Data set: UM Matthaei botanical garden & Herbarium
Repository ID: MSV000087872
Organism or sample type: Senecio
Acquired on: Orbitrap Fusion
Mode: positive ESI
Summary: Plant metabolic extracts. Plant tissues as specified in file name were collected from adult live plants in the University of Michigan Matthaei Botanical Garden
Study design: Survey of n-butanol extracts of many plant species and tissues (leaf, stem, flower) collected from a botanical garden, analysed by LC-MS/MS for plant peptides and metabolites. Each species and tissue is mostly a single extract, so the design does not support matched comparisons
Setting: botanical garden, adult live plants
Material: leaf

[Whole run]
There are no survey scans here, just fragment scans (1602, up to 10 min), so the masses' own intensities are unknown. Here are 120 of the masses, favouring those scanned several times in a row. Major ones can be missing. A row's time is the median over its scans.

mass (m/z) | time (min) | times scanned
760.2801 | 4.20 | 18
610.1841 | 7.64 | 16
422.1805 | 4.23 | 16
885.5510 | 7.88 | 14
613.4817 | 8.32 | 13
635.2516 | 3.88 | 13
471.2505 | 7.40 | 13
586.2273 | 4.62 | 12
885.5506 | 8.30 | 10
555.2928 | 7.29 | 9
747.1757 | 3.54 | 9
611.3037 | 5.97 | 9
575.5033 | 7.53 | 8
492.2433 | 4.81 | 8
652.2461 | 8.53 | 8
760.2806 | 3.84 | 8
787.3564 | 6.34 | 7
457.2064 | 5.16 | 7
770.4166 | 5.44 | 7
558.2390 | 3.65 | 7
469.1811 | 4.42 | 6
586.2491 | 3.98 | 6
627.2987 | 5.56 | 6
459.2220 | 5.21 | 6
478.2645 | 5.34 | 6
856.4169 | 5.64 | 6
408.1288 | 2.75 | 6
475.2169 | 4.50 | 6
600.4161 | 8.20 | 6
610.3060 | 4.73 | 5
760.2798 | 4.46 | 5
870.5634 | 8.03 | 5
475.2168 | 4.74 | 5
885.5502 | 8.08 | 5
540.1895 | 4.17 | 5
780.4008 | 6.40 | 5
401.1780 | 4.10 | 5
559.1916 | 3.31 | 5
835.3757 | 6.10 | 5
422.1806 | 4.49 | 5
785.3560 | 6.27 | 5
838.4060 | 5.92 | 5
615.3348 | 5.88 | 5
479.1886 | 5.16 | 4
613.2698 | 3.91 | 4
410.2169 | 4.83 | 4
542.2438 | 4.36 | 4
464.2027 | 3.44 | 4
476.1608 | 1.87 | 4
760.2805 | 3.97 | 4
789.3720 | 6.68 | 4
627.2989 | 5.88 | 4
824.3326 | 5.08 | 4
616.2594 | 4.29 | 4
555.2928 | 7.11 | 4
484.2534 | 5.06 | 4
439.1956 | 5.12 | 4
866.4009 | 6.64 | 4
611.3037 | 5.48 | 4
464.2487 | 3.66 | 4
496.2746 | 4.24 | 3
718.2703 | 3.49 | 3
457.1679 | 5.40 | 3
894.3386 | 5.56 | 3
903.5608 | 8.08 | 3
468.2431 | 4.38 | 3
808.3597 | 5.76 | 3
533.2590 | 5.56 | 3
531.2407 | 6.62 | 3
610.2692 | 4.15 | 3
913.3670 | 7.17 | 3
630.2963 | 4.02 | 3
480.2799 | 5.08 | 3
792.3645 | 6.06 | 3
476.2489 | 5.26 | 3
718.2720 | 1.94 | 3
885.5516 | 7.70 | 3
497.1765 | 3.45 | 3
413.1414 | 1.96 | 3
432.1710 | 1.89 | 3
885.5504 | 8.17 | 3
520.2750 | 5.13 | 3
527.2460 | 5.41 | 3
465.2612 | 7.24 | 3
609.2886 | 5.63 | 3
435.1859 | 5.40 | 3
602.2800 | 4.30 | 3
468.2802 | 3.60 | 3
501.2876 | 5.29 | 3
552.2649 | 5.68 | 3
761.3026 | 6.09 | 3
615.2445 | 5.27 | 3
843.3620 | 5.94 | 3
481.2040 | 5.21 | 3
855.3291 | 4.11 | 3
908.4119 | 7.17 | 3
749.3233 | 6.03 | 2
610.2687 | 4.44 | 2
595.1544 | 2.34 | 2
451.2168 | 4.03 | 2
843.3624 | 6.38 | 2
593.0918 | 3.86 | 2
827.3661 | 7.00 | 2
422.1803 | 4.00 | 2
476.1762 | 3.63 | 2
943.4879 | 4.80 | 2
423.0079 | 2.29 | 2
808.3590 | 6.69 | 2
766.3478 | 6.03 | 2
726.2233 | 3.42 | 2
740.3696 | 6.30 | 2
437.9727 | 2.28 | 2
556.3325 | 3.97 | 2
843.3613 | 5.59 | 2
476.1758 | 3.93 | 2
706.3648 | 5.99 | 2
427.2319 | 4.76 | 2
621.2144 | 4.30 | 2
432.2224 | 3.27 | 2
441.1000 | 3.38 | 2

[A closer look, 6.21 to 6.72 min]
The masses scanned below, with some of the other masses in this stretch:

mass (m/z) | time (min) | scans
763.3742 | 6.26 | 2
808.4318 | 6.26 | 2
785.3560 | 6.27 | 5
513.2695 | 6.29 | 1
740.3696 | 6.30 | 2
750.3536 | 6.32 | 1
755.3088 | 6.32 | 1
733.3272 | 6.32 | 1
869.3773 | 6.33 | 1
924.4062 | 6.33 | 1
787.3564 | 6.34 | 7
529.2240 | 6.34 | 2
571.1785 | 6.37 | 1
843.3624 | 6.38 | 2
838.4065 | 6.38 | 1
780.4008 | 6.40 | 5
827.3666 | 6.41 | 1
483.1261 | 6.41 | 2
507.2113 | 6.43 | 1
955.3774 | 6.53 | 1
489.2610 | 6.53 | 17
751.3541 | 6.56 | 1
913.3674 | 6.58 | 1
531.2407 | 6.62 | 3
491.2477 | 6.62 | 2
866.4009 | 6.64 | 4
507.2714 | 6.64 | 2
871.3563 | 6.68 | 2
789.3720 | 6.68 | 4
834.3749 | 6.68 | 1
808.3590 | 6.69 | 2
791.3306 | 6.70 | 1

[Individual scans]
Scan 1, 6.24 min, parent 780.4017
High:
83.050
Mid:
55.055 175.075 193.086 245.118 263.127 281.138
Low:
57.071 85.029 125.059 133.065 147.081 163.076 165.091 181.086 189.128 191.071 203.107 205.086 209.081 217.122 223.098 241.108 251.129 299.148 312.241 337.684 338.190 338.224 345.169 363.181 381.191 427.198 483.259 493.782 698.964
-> By mass alone: 83.050 C5H7O+, 57.071 C4H9+, 55.055 C4H7+.

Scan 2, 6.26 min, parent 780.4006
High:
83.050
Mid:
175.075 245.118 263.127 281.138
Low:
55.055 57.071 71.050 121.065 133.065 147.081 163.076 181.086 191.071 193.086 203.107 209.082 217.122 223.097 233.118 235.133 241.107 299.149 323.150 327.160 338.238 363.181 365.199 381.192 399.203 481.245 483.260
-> By mass alone: 83.050 C5H7O+, 57.071 C4H9+, 55.055 C4H7+.

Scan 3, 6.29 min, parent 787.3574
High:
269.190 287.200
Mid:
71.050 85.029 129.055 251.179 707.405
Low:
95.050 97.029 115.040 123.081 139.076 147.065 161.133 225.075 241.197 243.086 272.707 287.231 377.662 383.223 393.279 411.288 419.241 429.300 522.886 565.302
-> C38H59O15S+; most likely C38H58O15S as [M+H]+. No structure assigned. Likely class: Steroids and steroid derivatives.
Candidates for C38H58O15S [M+H]+, with the chance of each:
- 0.43 C=C1CCC2(OC1)OC1CC3C4CC=C5CC(O)CC(OC6OCC(OS(=O)(=O)O)C(O)C6OC6OC(C)C(O)C(O)C6O)C5(C)C4CCC3(C)C1C2C
- 0.03 C=C1COC2(CC1O)OC1CC3C4CC=C5CC(O)CC(OC6OCC(S(=O)(=O)O)C(O)C6OC6OC(C)C(O)C(O)C6O)C5(C)C4CCC3(C)C1C2C
- 0.54 other
Assigned peaks:
- 429.300 = C27H41O4+
- 393.279 = C27H37O2+
- 287.200 = C19H27O2+
- 269.190 = C19H25O+
- 251.179 = C19H23+
- 243.086 = C11H15O6+
- 147.065 = C6H11O4+
- 139.076 = C8H11O2+
- 129.055 = C6H9O3+
- 85.029 = C4H5O2+
- 71.050 = C4H7O+

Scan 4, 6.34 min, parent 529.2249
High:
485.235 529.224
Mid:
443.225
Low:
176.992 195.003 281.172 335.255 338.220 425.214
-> Precursor loses CO2 to 485.235, C3H2O3 to 443.225.

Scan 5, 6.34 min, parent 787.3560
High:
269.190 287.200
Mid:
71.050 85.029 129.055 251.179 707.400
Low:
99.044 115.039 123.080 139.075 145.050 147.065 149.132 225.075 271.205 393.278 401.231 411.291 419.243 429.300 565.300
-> C38H59O15S+; most likely C38H58O15S as [M+H]+. No structure assigned. Likely class: Steroids and steroid derivatives.
Candidates for C38H58O15S [M+H]+, with the chance of each:
- 0.43 C=C1CCC2(OC1)OC1CC3C4CC=C5CC(O)CC(OC6OCC(OS(=O)(=O)O)C(O)C6OC6OC(C)C(O)C(O)C6O)C5(C)C4CCC3(C)C1C2C
- 0.03 C=C1COC2(CC1O)OC1CC3C4CC=C5CC(O)CC(OC6OCC(S(=O)(=O)O)C(O)C6OC6OC(C)C(O)C(O)C6O)C5(C)C4CCC3(C)C1C2C
- 0.54 other
Assigned peaks:
- 707.400 = C38H59O12+
- 565.300 = C30H45O10+
- 429.300 = C27H41O4+
- 411.291 = C27H39O3+
- 393.278 = C27H37O2+
- 287.200 = C19H27O2+
- 269.190 = C19H25O+
- 251.179 = C19H23+
- 147.065 = C6H11O4+
- 145.050 = C6H9O4+
- 139.075 = C8H11O2+
- 129.055 = C6H9O3+
- 85.029 = C4H5O2+
- 71.050 = C4H7O+

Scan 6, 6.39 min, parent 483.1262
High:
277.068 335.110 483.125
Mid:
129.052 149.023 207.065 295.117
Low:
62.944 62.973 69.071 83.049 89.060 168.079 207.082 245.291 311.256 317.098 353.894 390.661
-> C23H24NaO10+; most likely C23H24O10 as [M+Na]+. No structure assigned.
Assigned peaks:
- 483.125 = C23H24NaO10+ precursor
- 335.110 = C15H20NaO7+
- 277.068 = C12H14NaO6+
- 207.065 = C11H11O4+
- 149.023 = C8H5O3+
- 129.052 = C4H10NaO3+
- 83.049 = C5H7O+

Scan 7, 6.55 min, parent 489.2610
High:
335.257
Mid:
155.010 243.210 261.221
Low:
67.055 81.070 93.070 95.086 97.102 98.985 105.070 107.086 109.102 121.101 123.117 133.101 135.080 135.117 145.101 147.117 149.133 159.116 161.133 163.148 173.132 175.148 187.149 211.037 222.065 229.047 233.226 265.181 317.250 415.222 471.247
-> Best ion formula, uncertain: C24H42O8P+. Likely class: Glycerophospholipids.
Assigned peaks:
- 335.257 = C21H35O3+
- 261.221 = C18H29O+
- 243.210 = C18H27+
- 233.226 = C17H29+
- 229.047 = C6H14O7P+
- 211.037 = C6H12O6P+
- 187.149 = C14H19+
- 175.148 = C13H19+
- 173.132 = C13H17+
- 163.148 = C12H19+
- 161.133 = C12H17+
- 159.116 = C12H15+
- 155.010 = C3H8O5P+
- 149.133 = C11H17+
- 147.117 = C11H15+
- 145.101 = C11H13+
- 135.117 = C10H15+
- 135.080 = C9H11O+
- 133.101 = C10H13+
- 123.117 = C9H15+
- 121.101 = C9H13+
- 109.102 = C8H13+
- 107.086 = C8H11+
- 98.985 = H4O4P+
- 95.086 = C7H11+
- 93.070 = C7H9+
- 81.070 = C6H9+
- 67.055 = C5H7+

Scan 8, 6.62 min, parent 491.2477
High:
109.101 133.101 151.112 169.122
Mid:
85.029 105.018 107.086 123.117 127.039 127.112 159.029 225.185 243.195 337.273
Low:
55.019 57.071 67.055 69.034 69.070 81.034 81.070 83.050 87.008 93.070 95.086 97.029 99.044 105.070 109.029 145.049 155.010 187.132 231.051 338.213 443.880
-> Best ion formula, uncertain: C23H39O11+.
Assigned peaks:
- 243.195 = C14H27O3+
- 231.051 = C9H11O7+
- 225.185 = C14H25O2+
- 187.132 = C10H19O3+
- 169.122 = C10H17O2+
- 159.029 = C6H7O5+
- 151.112 = C10H15O+
- 145.049 = C6H9O4+
- 133.101 = C10H13+
- 127.112 = C8H15O+
- 127.039 = C6H7O3+
- 123.117 = C9H15+
- 109.101 = C8H13+
- 109.029 = C6H5O2+
- 107.086 = C8H11+
- 105.018 = C3H5O4+
- 99.044 = C5H7O2+
- 97.029 = C5H5O2+
- 95.086 = C7H11+
- 93.070 = C7H9+
- 87.008 = C3H3O3+
- 85.029 = C4H5O2+
- 81.070 = C6H9+
- 81.034 = C5H5O+
- 69.070 = C5H9+
- 69.034 = C4H5O+
- 67.055 = C5H7+
- 57.071 = C4H9+

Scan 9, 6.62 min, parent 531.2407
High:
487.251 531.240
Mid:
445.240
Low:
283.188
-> Precursor loses CO2 to 487.251, C3H2O3 to 445.240.

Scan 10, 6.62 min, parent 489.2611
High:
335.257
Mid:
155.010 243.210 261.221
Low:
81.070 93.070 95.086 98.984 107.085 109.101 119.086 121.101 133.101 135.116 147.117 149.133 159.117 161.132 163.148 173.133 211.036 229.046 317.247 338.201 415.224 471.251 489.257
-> Best ion formula, uncertain: C24H42O8P+. Likely class: Glycerophospholipids.
Assigned peaks:
- 489.257 = C24H42O8P+ precursor
- 471.251 = C24H40O7P+
- 415.224 = C21H36O6P+
- 335.257 = C21H35O3+
- 317.247 = C21H33O2+
- 261.221 = C18H29O+
- 243.210 = C18H27+
- 211.036 = C6H12O6P+
- 173.133 = C13H17+
- 161.132 = C12H17+
- 159.117 = C12H15+
- 155.010 = C3H8O5P+
- 149.133 = C11H17+
- 147.117 = C11H15+
- 135.116 = C10H15+
- 133.101 = C10H13+
- 121.101 = C9H13+
- 109.101 = C8H13+
- 98.984 = H4O4P+
- 95.086 = C7H11+
- 93.070 = C7H9+
- 81.070 = C6H9+

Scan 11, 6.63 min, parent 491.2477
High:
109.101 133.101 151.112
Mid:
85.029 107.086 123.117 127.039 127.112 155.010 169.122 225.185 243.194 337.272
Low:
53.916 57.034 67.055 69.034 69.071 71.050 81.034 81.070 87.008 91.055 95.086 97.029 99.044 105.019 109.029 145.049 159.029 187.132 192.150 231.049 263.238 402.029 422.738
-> Best ion formula, uncertain: C23H39O11+.
Assigned peaks:
- 263.238 = C18H31O+
- 231.049 = C9H11O7+
- 225.185 = C14H25O2+
- 169.122 = C10H17O2+
- 159.029 = C6H7O5+
- 151.112 = C10H15O+
- 145.049 = C6H9O4+
- 133.101 = C10H13+
- 127.112 = C8H15O+
- 127.039 = C6H7O3+
- 123.117 = C9H15+
- 109.101 = C8H13+
- 109.029 = C6H5O2+
- 107.086 = C8H11+
- 105.019 = C3H5O4+
- 99.044 = C5H7O2+
- 97.029 = C5H5O2+
- 95.086 = C7H11+
- 91.055 = C7H7+
- 87.008 = C3H3O3+
- 85.029 = C4H5O2+
- 81.070 = C6H9+
- 81.034 = C5H5O+
- 71.050 = C4H7O+
- 69.071 = C5H9+
- 69.034 = C4H5O+
- 67.055 = C5H7+
- 57.034 = C3H5O+

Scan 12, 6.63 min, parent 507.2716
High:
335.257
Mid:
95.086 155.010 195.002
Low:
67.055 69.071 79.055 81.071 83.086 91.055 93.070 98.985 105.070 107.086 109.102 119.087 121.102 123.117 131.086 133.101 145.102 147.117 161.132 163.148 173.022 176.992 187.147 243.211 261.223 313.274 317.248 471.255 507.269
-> Likely the lipid LPG 18:3 (C24H43O9P, [M+H]+).
Assigned peaks:
- 507.269 = C24H44O9P+ precursor
- 335.257 = C21H35O3+
- 317.248 = C21H33O2+
- 313.274 = C19H37O3+
- 261.223 = C18H29O+
- 243.211 = C18H27+
- 173.022 = C3H10O6P+
- 155.010 = C3H8O5P+
- 147.117 = C11H15+
- 145.102 = C11H13+
- 133.101 = C10H13+
- 123.117 = C9H15+
- 121.102 = C9H13+
- 109.102 = C8H13+
- 107.086 = C8H11+
- 98.985 = H4O4P+
- 95.086 = C7H11+
- 93.070 = C7H9+
- 81.071 = C6H9+
- 67.055 = C5H7+

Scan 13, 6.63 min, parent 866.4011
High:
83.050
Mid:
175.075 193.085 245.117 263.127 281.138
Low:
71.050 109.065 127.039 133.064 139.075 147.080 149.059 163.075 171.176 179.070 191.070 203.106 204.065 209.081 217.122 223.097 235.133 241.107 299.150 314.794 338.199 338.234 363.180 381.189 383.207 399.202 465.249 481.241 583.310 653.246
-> By mass alone: 83.050 C5H7O+, 71.050 C4H7O+.

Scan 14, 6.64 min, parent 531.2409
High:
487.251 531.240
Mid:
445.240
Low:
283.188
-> Precursor loses CO2 to 487.251, C3H2O3 to 445.240.

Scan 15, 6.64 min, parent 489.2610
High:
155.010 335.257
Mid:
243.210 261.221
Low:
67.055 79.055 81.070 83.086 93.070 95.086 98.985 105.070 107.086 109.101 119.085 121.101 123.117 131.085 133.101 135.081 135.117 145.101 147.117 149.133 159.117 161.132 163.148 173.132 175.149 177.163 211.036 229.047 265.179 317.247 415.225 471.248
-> Best ion formula, uncertain: C24H42O8P+. Likely class: Glycerophospholipids.
Assigned peaks:
- 335.257 = C21H35O3+
- 317.247 = C21H33O2+
- 261.221 = C18H29O+
- 243.210 = C18H27+
- 229.047 = C6H14O7P+
- 211.036 = C6H12O6P+
- 173.132 = C13H17+
- 163.148 = C12H19+
- 161.132 = C12H17+
- 159.117 = C12H15+
- 155.010 = C3H8O5P+
- 149.133 = C11H17+
- 147.117 = C11H15+
- 145.101 = C11H13+
- 135.117 = C10H15+
- 133.101 = C10H13+
- 131.085 = C10H11+
- 123.117 = C9H15+
- 121.101 = C9H13+
- 119.085 = C9H11+
- 109.101 = C8H13+
- 107.086 = C8H11+
- 105.070 = C8H9+
- 98.985 = H4O4P+
- 95.086 = C7H11+
- 93.070 = C7H9+
- 81.070 = C6H9+
- 67.055 = C5H7+

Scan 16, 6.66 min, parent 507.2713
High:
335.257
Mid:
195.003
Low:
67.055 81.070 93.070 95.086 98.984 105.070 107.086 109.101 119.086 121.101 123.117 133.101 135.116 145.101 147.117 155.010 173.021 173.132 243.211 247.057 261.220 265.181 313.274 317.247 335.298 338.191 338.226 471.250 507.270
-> Likely the lipid LPG 18:3 (C24H43O9P, [M+H]+).
Assigned peaks:
- 507.270 = C24H44O9P+ precursor
- 335.257 = C21H35O3+
- 317.247 = C21H33O2+
- 313.274 = C19H37O3+
- 261.220 = C18H29O+
- 247.057 = C6H16O8P+
- 243.211 = C18H27+
- 173.021 = C3H10O6P+
- 155.010 = C3H8O5P+
- 135.116 = C10H15+
- 133.101 = C10H13+
- 123.117 = C9H15+
- 121.101 = C9H13+
- 109.101 = C8H13+
- 107.086 = C8H11+
- 105.070 = C8H9+
- 98.984 = H4O4P+
- 95.086 = C7H11+
- 93.070 = C7H9+
- 81.070 = C6H9+
- 67.055 = C5H7+

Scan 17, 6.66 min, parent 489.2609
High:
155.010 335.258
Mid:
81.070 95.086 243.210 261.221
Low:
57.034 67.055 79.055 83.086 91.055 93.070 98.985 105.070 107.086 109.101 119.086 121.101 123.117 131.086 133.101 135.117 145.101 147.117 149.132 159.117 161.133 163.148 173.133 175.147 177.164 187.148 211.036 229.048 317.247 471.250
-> Best ion formula, uncertain: C24H42O8P+. Likely class: Glycerophospholipids.
Assigned peaks:
- 471.250 = C24H40O7P+
- 335.258 = C21H35O3+
- 317.247 = C21H33O2+
- 261.221 = C18H29O+
- 243.210 = C18H27+
- 229.048 = C6H14O7P+
- 211.036 = C6H12O6P+
- 187.148 = C14H19+
- 175.147 = C13H19+
- 173.133 = C13H17+
- 163.148 = C12H19+
- 161.133 = C12H17+
- 159.117 = C12H15+
- 155.010 = C3H8O5P+
- 149.132 = C11H17+
- 147.117 = C11H15+
- 145.101 = C11H13+
- 135.117 = C10H15+
- 133.101 = C10H13+
- 131.086 = C10H11+
- 123.117 = C9H15+
- 121.101 = C9H13+
- 119.086 = C9H11+
- 109.101 = C8H13+
- 107.086 = C8H11+
- 105.070 = C8H9+
- 98.985 = H4O4P+
- 95.086 = C7H11+
- 93.070 = C7H9+
- 91.055 = C7H7+
- 83.086 = C6H11+
- 81.070 = C6H9+
- 67.055 = C5H7+
- 57.034 = C3H5O+

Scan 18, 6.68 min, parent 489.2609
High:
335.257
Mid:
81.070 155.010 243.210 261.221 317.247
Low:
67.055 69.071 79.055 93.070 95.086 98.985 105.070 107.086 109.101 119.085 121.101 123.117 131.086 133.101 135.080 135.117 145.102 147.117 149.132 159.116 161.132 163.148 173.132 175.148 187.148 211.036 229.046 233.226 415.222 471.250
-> Best ion formula, uncertain: C24H42O8P+. Likely class: Glycerophospholipids.
Assigned peaks:
- 471.250 = C24H40O7P+
- 335.257 = C21H35O3+
- 317.247 = C21H33O2+
- 261.221 = C18H29O+
- 243.210 = C18H27+
- 229.046 = C6H14O7P+
- 211.036 = C6H12O6P+
- 175.148 = C13H19+
- 173.132 = C13H17+
- 163.148 = C12H19+
- 161.132 = C12H17+
- 159.116 = C12H15+
- 155.010 = C3H8O5P+
- 149.132 = C11H17+
- 147.117 = C11H15+
- 145.102 = C11H13+
- 135.117 = C10H15+
- 133.101 = C10H13+
- 131.086 = C10H11+
- 123.117 = C9H15+
- 121.101 = C9H13+
- 119.085 = C9H11+
- 109.101 = C8H13+
- 107.086 = C8H11+
- 98.985 = H4O4P+
- 95.086 = C7H11+
- 93.070 = C7H9+
- 81.070 = C6H9+
- 67.055 = C5H7+

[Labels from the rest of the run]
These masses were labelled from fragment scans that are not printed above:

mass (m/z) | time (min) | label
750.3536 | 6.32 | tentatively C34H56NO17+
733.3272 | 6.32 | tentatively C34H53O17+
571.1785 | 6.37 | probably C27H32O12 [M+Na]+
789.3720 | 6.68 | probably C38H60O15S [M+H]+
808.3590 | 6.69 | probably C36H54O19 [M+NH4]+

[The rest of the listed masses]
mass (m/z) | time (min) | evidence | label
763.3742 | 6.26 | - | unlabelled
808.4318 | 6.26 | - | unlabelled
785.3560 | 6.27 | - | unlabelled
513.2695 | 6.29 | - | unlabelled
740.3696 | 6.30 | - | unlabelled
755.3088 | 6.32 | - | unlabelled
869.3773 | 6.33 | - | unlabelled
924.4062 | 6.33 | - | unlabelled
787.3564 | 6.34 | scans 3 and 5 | probably C38H58O15S [M+H]+
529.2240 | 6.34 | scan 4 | unlabelled
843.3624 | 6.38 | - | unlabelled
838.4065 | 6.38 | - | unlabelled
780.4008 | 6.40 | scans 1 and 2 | unlabelled
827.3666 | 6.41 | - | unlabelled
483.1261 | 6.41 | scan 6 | probably C23H24O10 [M+Na]+
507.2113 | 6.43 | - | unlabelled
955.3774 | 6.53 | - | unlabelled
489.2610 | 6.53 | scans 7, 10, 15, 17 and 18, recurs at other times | tentatively C24H42O8P+ (perhaps background, or a peak's tail)
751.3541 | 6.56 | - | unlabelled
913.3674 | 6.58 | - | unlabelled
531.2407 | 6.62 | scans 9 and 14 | unlabelled
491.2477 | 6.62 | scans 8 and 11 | tentatively C23H39O11+
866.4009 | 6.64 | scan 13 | unlabelled
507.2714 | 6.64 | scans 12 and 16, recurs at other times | likely LPG 18:3, C24H43O9P [M+H]+ (perhaps background, or a peak's tail)
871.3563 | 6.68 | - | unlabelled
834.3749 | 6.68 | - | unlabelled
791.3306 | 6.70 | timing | probably [M+H]+ of the molecule that gives 808.3590 (C36H54O19)

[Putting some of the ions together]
- At 6.69 min, 2 masses probably come from one molecule, C36H54O19: 808.3590 [M+NH4]+ and 791.3306 [M+H]+.